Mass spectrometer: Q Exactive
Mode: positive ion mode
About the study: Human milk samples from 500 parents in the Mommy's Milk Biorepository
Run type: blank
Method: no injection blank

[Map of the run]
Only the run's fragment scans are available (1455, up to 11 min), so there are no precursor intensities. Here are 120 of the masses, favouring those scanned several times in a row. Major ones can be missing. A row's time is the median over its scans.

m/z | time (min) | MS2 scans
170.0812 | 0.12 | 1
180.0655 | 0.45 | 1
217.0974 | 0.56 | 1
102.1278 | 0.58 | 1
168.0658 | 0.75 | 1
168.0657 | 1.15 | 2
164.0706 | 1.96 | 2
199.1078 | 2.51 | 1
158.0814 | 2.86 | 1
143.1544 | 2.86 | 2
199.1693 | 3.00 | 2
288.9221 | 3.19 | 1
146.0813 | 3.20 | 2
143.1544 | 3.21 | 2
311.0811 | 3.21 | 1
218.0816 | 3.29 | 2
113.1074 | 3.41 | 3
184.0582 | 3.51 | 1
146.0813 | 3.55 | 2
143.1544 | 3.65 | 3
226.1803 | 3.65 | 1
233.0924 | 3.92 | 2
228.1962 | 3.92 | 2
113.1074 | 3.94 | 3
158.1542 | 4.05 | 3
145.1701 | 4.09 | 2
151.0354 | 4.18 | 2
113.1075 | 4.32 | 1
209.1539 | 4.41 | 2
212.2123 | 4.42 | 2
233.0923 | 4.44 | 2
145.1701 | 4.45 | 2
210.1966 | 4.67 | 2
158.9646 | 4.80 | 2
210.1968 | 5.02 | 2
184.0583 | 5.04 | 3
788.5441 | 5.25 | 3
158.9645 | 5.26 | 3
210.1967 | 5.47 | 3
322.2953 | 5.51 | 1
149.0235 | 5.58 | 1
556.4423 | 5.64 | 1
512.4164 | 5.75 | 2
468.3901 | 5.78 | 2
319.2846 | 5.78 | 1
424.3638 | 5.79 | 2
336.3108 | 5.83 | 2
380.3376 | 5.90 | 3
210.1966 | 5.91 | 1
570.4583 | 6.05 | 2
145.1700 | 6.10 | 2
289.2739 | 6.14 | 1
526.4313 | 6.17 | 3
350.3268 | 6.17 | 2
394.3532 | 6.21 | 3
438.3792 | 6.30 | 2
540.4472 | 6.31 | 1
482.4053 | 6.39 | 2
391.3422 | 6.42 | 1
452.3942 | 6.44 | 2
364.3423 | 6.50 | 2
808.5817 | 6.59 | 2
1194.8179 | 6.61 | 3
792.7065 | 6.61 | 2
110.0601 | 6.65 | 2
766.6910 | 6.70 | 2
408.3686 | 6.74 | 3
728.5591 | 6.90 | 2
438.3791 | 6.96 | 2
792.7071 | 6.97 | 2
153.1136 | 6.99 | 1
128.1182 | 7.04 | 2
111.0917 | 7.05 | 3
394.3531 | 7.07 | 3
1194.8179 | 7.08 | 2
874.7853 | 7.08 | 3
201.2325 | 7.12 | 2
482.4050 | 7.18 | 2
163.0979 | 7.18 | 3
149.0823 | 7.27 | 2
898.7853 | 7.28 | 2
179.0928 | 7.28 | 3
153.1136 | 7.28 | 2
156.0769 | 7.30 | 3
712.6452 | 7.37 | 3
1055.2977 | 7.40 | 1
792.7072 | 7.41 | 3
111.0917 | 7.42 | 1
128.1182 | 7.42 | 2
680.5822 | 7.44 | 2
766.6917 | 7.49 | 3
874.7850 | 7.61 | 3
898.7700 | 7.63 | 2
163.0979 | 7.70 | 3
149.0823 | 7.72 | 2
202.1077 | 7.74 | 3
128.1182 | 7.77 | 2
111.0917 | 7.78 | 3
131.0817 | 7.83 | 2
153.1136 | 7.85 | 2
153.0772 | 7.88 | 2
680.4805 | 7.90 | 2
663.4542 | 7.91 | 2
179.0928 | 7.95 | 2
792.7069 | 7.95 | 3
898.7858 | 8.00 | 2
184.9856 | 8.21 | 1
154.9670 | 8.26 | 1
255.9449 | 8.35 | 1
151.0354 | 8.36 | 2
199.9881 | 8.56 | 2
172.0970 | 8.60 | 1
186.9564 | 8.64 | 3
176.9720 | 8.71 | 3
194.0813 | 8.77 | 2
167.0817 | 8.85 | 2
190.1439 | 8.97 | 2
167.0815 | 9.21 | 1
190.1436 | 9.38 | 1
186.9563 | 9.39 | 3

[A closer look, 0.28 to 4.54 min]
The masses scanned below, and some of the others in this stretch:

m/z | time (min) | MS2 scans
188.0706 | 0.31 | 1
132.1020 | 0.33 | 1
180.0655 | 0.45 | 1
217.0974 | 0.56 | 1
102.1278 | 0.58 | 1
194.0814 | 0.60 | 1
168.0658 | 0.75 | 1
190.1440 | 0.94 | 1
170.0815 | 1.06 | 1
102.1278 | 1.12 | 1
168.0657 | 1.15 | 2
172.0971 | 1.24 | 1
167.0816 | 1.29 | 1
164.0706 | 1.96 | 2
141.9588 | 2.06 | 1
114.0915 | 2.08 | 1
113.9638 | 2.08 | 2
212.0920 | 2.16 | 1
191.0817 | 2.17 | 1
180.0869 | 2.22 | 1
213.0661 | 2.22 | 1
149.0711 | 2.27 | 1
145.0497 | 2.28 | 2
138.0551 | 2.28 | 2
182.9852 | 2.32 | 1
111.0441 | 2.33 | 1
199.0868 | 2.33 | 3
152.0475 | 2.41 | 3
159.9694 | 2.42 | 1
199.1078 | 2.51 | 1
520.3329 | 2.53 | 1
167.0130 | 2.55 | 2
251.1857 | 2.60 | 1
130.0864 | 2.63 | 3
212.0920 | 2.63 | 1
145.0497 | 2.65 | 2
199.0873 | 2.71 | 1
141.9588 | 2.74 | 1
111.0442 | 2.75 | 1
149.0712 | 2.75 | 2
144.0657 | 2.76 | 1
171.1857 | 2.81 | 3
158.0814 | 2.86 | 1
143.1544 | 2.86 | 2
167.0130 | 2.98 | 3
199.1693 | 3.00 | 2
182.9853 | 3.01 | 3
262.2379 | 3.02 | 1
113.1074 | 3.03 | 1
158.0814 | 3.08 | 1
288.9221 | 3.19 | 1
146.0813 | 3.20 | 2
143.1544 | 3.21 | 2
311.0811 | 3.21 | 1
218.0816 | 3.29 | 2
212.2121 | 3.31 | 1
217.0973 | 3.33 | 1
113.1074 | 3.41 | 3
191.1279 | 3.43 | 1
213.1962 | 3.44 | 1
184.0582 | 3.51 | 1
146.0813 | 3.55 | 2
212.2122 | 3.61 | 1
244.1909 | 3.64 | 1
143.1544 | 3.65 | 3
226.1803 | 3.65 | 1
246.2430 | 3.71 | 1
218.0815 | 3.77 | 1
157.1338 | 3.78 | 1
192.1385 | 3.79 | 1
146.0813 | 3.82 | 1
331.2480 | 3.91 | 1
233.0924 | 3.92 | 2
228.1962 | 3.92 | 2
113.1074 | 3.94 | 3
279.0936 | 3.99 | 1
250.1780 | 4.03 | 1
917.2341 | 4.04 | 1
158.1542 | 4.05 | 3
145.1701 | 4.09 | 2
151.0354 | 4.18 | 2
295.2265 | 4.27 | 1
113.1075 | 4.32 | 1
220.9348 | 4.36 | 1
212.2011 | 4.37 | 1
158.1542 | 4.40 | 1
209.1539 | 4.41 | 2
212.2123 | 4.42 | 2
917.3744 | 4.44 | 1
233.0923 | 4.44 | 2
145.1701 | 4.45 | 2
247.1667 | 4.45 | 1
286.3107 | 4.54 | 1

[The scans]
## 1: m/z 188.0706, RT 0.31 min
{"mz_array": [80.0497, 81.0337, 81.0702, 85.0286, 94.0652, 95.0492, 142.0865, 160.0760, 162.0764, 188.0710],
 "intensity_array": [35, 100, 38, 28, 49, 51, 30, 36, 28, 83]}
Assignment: Ion formula probably C11H10NO2+.

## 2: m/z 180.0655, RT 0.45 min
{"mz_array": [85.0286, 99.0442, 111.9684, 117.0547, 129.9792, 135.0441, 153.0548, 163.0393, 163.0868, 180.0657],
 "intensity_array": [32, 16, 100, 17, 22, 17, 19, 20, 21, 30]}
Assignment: Neutral losses: NH3 to 163.0393, HCN to 153.0548, CH3NO to 135.0441. Fragments with one fitting formula: 153.0548 C8H9O3+, 99.0442 C5H7O2+, 85.0286 C4H5O2+.

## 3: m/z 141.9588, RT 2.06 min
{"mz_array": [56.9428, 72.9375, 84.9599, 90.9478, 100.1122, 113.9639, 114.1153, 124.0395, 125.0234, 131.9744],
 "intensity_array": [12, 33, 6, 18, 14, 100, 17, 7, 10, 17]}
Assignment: Reads as inorganic or metal-containing ion.

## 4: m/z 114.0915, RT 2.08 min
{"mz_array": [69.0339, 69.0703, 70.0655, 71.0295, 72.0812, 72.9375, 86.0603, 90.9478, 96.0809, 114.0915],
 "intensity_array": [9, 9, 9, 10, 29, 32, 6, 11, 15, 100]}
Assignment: Ion C6H12NO+, likely [M+H]+ of C6H11NO; structure open.
Chance of each structure for C6H11NO [M+H]+: Caprolactam, OC1=NCCCCC1: 0.13; 3-iminohexan-2-one, CCCC(=N)C(C)=O: 0.05; none of these: 0.82
Peak formulas, by exact mass: 114.0915: C6H12NO+ (precursor); 96.0809: C6H10N+ loss of H2O; 86.0603: C4H8NO+ loss of C2H4; 72.0812: C4H10N+ loss of C2H2O; 70.0655: C4H8N+ loss of C2H4O; 69.0703: C5H9+ loss of CH3NO; 69.0339: C4H5O+ loss of C2H7N

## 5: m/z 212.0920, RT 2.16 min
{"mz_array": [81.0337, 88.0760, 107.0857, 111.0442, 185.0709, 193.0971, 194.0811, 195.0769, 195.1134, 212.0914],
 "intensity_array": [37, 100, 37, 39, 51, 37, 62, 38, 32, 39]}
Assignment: Neutral losses: H2O to 194.0811. Fragments with one fitting formula: 111.0442 C6H7O2+, 107.0857 C8H11+, 88.0760 C4H10NO+, 81.0337 C5H5O+.

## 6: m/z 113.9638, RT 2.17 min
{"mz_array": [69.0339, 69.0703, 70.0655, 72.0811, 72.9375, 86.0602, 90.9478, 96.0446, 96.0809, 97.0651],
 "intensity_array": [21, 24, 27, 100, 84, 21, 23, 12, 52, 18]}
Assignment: Likely iron adduct ion: FeC2H4NO+. A better scan would help confirm this.

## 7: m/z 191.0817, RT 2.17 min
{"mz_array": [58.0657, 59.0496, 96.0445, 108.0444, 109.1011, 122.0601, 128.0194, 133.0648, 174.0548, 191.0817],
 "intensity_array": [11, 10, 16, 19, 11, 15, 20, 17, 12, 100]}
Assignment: Ion formula probably C10H11N2O2+.
Peak formulas, by exact mass: 191.0817: C10H11N2O2+ (precursor); 174.0548: C10H8NO2+ loss of NH3; 133.0648: C9H9O+ loss of CH2N2O; 122.0601: C7H8NO+ loss of C3H3NO; 108.0444: C6H6NO+ loss of C4H5NO; 96.0445: C5H6NO+ loss of C5H5NO; 59.0496: C3H7O+ loss of C7H4N2O

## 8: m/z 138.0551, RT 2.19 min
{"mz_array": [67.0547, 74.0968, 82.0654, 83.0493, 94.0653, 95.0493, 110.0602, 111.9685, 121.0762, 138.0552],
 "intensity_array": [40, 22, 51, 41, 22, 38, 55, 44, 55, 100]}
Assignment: Composition C7H8NO2+; not identified further.
Peak formulas, by exact mass: 138.0552: C7H8NO2+ (precursor); 110.0602: C6H8NO+ loss of CO; 95.0493: C6H7O+ loss of HNCO; 94.0653: C6H8N+ loss of CO2; 83.0493: C5H7O+ loss of C2HNO; 82.0654: C5H8N+ loss of C2O2; 67.0547: C5H7+ loss of C2HNO2

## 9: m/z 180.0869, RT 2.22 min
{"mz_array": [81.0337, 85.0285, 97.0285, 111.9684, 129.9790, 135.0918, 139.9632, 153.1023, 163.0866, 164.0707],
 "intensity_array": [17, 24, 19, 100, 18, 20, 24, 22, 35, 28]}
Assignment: Ion formula probably C6H14NO5+. Some main peaks are unassigned, so the spectrum may be mixed.

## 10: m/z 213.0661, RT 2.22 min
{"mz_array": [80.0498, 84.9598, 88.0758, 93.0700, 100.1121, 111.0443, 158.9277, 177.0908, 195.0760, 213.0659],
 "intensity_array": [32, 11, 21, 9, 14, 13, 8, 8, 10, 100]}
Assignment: Ion formula probably C12H9N2O2+.

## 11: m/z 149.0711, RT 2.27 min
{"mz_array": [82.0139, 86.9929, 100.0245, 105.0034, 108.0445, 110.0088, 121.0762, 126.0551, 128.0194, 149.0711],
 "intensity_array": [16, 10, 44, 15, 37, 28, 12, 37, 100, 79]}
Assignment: Ion formula probably C8H9N2O+. A better scan would help confirm this. Some main peaks are unassigned, so the spectrum may be mixed.

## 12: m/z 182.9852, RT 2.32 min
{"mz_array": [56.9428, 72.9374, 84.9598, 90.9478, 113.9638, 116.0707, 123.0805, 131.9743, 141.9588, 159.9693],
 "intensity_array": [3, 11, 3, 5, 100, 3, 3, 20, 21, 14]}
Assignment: Reads as inorganic or metal-containing ion.

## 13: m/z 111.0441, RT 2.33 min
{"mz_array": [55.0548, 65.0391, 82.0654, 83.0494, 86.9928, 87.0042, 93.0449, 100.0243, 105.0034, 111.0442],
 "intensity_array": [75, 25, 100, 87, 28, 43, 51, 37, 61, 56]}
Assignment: Neutral losses: CO to 83.0494, CH2O2 to 65.0391. Fragments with one fitting formula: 83.0494 C5H7O+, 65.0391 C5H5+, 55.0548 C4H7+.

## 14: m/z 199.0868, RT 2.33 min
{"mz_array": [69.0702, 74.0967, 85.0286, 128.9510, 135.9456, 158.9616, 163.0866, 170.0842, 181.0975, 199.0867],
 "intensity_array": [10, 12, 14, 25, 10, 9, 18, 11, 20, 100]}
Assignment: Ion formula probably C12H11N2O+. A better scan would help confirm this.

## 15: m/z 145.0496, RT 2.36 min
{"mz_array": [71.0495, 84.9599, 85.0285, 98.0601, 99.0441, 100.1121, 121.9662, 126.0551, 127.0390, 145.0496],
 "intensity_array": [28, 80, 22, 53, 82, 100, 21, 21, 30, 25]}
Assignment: Composition C6H9O4+; not identified further. Some main peaks are unassigned, so the spectrum may be mixed.

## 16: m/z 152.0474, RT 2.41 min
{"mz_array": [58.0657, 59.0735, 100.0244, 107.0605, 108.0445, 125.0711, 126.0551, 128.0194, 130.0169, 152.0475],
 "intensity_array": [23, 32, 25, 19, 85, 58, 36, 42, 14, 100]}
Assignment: Composition C6H11KNO+; not identified further. Another ion of the same compound would help confirm this. Some main peaks are unassigned, so the spectrum may be mixed.

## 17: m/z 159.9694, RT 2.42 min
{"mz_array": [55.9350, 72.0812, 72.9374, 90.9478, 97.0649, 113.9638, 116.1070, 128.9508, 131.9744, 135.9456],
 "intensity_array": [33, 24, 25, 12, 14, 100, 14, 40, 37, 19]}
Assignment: Reads as inorganic or metal-containing ion.

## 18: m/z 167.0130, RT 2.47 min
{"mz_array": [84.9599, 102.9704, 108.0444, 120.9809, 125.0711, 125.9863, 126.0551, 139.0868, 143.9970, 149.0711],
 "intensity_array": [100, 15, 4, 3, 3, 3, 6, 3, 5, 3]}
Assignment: Likely calcium adduct ion: CaC5H7N2O2+.

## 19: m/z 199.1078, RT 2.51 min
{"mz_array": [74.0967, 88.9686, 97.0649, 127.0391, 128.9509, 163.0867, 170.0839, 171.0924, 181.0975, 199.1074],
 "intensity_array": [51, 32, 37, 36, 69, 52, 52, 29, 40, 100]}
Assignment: Composition C9H15N2O3+; not identified further.
Chance of each structure for C9H14N2O3 [M+H]+: Metharbital, CCC1(CC)C(=O)NC(=O)N(C)C1=O: 0.46; methyl (2R,4S)-6-diazo-2,4-dimethyl-5-oxohexanoate, COC(=O)C(C)CC(C)C(=O)C=[N+]=[N-]: 0.05; none of these: 0.49
Peak formulas, by exact mass: 199.1074: C9H15N2O3+ (precursor); 181.0975: C9H13N2O2+ loss of H2O; 163.0867: C9H11N2O+ loss of 2 H2O; 127.0391: C6H7O3+ loss of C3H8N2; 97.0649: C6H9O+ loss of C3H6N2O2; 74.0967: C4H12N+ loss of C5H3NO3

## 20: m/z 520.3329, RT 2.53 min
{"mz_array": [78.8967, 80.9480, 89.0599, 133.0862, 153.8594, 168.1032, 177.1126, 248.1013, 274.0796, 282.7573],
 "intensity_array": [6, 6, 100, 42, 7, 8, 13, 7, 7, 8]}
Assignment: [M+NH4]+ of C22H46O12, probably undecaethylene glycol, OCCOCCOCCOCCOCCOCCOCCOCCOCCOCCOCCO. Class: Organooxygen compounds. A better scan would help confirm this.
Chance of each structure for C22H46O12 [M+NH4]+: undecaethylene glycol, OCCOCCOCCOCCOCCOCCOCCOCCOCCOCCOCCO: 0.90; none of these: 0.10
Peak formulas, by exact mass: 177.1126: C8H17O4+ (*CCOCCOCCOCCO); 133.0862: C6H13O3+ (*CCOCCOCCO); 89.0599: C4H9O2+ (*CCOCCO)

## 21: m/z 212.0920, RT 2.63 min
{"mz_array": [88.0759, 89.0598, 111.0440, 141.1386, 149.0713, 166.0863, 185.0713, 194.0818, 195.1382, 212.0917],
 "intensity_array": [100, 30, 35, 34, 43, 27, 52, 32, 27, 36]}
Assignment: Neutral losses: H2O to 194.0818, CH2O2 to 166.0863. Fragments with one fitting formula: 89.0598 C4H9O2+, 88.0759 C4H10NO+.

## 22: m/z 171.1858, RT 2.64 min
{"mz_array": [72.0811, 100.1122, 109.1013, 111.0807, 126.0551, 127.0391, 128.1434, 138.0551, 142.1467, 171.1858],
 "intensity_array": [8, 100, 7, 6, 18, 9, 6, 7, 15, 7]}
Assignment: Ion C10H23N2+, likely [M+H]+ of C10H22N2; structure open.
Peak formulas, by exact mass: 171.1858: C10H23N2+ (precursor); 128.1434: C8H18N+ loss of C2H5N; 100.1122: C6H14N+ loss of C4H9N; 72.0811: C4H10N+ loss of C6H13N

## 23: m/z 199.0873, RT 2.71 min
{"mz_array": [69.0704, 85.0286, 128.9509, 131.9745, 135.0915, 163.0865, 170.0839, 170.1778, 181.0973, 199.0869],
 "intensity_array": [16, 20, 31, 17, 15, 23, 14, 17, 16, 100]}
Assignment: Ion formula probably C12H11N2O+. A better scan would help confirm this.

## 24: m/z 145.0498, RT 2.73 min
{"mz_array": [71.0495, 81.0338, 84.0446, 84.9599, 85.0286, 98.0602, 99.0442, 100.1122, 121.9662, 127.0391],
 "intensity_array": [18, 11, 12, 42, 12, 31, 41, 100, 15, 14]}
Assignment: Neutral losses: H2O to 127.0391, CH2O2 to 99.0442, C2H4O2 to 85.0286, C2H2O3 to 71.0495. Fragments with one fitting formula: 127.0391 C6H7O3+, 99.0442 C5H7O2+, 85.0286 C4H5O2+, 84.0446 C4H6NO+, 81.0338 C5H5O+, 71.0495 C4H7O+.

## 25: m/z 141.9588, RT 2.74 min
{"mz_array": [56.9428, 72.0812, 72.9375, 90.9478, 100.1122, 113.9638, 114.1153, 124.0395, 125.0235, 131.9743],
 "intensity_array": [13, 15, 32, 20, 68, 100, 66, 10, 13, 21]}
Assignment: Reads as inorganic or metal-containing ion.

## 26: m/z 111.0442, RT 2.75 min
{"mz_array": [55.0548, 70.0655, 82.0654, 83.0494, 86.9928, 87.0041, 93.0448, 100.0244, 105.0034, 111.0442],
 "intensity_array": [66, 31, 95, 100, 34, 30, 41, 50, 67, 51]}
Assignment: Neutral losses: CO to 83.0494. Fragments with one fitting formula: 83.0494 C5H7O+, 55.0548 C4H7+.

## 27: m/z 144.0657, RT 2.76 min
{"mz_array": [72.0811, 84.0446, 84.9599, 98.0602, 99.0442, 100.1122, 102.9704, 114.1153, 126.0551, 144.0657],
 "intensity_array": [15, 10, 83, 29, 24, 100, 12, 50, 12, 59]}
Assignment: Composition C6H10NO3+; not identified further. A better scan would help confirm this. Some main peaks are unassigned, so the spectrum may be mixed.

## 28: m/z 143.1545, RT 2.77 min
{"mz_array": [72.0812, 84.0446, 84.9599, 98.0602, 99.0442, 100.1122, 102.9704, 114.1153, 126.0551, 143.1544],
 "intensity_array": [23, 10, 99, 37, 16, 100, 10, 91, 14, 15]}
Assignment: Ion C8H19N2+, likely [M+H]+ of C8H18N2; structure open.
Peak formulas, by exact mass: 143.1544: C8H19N2+ (precursor); 100.1122: C6H14N+ loss of C2H5N; 72.0812: C4H10N+ loss of C4H9N

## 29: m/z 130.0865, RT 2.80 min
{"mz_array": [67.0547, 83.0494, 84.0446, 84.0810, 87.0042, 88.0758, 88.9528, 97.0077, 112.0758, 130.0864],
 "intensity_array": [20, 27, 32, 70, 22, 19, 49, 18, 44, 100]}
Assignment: Ion C6H12NO2+, likely [M+H]+ of C6H11NO2; structure open.
Peak formulas, by exact mass: 130.0864: C6H12NO2+ (precursor); 112.0758: C6H10NO+ loss of H2O; 88.0758: C4H10NO+ loss of C2H2O; 84.0810: C5H10N+ loss of CH2O2; 84.0446: C4H6NO+ loss of C2H6O; 83.0494: C5H7O+ loss of CH5NO; 67.0547: C5H7+ loss of CH5NO2

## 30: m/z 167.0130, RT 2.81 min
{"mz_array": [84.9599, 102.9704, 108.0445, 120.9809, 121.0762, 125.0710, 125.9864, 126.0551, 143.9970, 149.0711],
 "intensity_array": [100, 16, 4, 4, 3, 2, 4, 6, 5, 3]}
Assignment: Likely calcium adduct ion: CaC5H7N2O2+.

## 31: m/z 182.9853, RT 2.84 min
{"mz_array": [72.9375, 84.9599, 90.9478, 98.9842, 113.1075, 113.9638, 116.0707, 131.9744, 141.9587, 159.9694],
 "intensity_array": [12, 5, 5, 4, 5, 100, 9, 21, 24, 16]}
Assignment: Reads as inorganic or metal-containing ion.

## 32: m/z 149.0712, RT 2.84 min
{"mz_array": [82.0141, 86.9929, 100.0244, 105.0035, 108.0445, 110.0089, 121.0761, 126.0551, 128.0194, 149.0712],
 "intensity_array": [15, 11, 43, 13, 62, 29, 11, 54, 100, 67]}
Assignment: Ion formula probably C8H9N2O+. A better scan would help confirm this. Some main peaks are unassigned, so the spectrum may be mixed.

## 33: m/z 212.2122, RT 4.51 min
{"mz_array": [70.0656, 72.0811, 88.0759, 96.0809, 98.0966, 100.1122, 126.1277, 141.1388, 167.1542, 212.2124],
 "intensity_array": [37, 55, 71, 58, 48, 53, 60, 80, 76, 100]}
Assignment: Ion formula probably C12H26N3+. Another ion of the same compound would help confirm this.
Peak formulas, by exact mass: 212.2124: C12H26N3+ (precursor); 167.1542: C10H19N2+ loss of C2H7N; 141.1388: C8H17N2+ loss of C4H9N; 126.1277: C8H16N+ loss of C4H10N2; 100.1122: C6H14N+ loss of C6H12N2; 98.0966: C6H12N+ loss of C6H14N2; 96.0809: C6H10N+ loss of C6H16N2; 72.0811: C4H10N+ loss of C8H16N2; 70.0656: C4H8N+ loss of C8H18N2

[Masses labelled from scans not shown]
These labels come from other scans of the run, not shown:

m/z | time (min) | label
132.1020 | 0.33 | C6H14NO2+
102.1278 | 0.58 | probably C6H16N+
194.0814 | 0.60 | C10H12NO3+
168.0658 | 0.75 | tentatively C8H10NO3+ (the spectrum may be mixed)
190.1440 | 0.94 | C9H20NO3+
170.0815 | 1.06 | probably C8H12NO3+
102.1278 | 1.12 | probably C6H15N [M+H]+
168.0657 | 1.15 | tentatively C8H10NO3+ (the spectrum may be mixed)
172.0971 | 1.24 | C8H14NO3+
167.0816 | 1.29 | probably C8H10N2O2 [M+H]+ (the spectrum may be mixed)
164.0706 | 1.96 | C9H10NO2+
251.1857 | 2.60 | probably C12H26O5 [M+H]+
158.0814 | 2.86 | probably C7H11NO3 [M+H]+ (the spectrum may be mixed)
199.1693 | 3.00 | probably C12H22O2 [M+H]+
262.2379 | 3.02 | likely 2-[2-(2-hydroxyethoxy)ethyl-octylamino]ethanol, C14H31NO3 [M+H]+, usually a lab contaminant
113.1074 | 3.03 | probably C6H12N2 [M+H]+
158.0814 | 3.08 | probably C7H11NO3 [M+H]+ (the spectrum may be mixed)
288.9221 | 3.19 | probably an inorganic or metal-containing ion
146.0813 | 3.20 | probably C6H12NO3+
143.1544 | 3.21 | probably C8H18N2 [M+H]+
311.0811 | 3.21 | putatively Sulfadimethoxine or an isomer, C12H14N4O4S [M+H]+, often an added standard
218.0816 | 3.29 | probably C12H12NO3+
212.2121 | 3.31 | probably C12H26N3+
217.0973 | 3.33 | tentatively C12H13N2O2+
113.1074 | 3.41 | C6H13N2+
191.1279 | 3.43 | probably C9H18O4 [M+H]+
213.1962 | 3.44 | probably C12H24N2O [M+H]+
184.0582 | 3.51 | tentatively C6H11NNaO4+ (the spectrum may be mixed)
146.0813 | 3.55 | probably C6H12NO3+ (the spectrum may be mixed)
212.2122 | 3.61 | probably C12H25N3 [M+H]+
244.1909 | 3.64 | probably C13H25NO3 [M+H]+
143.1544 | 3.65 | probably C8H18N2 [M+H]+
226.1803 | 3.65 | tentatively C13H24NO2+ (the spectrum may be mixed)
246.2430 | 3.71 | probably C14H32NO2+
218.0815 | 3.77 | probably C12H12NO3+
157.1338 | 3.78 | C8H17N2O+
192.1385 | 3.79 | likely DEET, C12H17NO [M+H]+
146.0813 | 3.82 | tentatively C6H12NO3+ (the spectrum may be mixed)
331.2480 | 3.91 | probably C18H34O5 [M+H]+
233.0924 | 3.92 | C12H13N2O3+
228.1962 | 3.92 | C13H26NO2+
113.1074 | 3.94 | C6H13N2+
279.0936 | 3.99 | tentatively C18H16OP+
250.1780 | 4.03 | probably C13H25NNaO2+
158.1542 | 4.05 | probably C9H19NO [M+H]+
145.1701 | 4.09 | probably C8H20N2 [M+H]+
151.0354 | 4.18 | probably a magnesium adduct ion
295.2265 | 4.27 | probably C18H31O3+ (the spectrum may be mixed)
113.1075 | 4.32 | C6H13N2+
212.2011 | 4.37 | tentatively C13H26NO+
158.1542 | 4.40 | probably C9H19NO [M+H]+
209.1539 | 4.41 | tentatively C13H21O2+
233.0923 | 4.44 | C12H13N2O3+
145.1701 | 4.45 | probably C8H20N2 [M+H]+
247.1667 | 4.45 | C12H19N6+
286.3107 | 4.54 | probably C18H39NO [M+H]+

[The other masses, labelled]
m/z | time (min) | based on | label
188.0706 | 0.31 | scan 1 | tentatively C11H10NO2+
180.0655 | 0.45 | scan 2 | unassigned
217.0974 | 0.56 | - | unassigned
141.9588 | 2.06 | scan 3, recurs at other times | probably an inorganic or metal-containing ion (perhaps background, or a peak's tail)
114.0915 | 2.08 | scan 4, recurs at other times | probably C6H11NO [M+H]+ (perhaps background, or a peak's tail)
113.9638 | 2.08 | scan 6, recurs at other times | probably an iron adduct ion (perhaps background, or a peak's tail)
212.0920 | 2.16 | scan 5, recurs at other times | unassigned (perhaps background, or a peak's tail)
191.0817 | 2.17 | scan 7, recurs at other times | tentatively C10H11N2O2+ (perhaps background, or a peak's tail)
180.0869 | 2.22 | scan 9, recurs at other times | tentatively C6H14NO5+ (the spectrum may be mixed) (perhaps background, or a peak's tail)
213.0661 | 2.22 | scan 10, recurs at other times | tentatively C12H9N2O2+ (perhaps background, or a peak's tail)
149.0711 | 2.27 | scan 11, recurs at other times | tentatively C8H9N2O+ (the spectrum may be mixed) (perhaps background, or a peak's tail)
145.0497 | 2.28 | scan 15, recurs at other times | probably C6H9O4+ (the spectrum may be mixed) (perhaps background, or a peak's tail)
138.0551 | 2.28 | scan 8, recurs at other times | C7H8NO2+ (perhaps background, or a peak's tail)
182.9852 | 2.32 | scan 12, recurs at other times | probably an inorganic or metal-containing ion (perhaps background, or a peak's tail)
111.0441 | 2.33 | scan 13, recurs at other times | unassigned (perhaps background, or a peak's tail)
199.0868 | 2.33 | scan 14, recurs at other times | tentatively C12H11N2O+ (perhaps background, or a peak's tail)
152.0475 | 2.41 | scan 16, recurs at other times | probably C6H11KNO+ (the spectrum may be mixed) (perhaps background, or a peak's tail)
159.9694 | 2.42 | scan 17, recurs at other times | probably an inorganic or metal-containing ion (perhaps background, or a peak's tail)
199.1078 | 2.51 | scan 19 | C9H15N2O3+
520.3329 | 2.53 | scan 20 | likely undecaethylene glycol, C22H46O12 [M+NH4]+, usually a lab contaminant
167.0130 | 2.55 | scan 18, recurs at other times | probably a calcium adduct ion (perhaps background, or a peak's tail)
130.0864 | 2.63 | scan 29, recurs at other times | probably C6H11NO2 [M+H]+ (perhaps background, or a peak's tail)
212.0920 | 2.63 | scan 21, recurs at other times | unassigned (perhaps background, or a peak's tail)
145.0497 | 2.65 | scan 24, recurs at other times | unassigned (perhaps background, or a peak's tail)
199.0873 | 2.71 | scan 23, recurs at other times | tentatively C12H11N2O+ (perhaps background, or a peak's tail)
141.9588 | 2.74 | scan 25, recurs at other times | probably an inorganic or metal-containing ion (perhaps background, or a peak's tail)
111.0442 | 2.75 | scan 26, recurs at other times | unassigned (perhaps background, or a peak's tail)
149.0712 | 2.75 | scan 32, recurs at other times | tentatively C8H9N2O+ (the spectrum may be mixed) (perhaps background, or a peak's tail)
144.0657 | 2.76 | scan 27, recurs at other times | probably C6H10NO3+ (the spectrum may be mixed) (perhaps background, or a peak's tail)
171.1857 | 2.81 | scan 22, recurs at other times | probably C10H22N2 [M+H]+ (perhaps background, or a peak's tail)
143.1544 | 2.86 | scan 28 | probably C8H18N2 [M+H]+
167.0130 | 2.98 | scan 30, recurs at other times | probably a calcium adduct ion (perhaps background, or a peak's tail)
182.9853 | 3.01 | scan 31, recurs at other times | probably an inorganic or metal-containing ion (perhaps background, or a peak's tail)
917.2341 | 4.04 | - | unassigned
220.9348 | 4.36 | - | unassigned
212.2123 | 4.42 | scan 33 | tentatively C12H26N3+
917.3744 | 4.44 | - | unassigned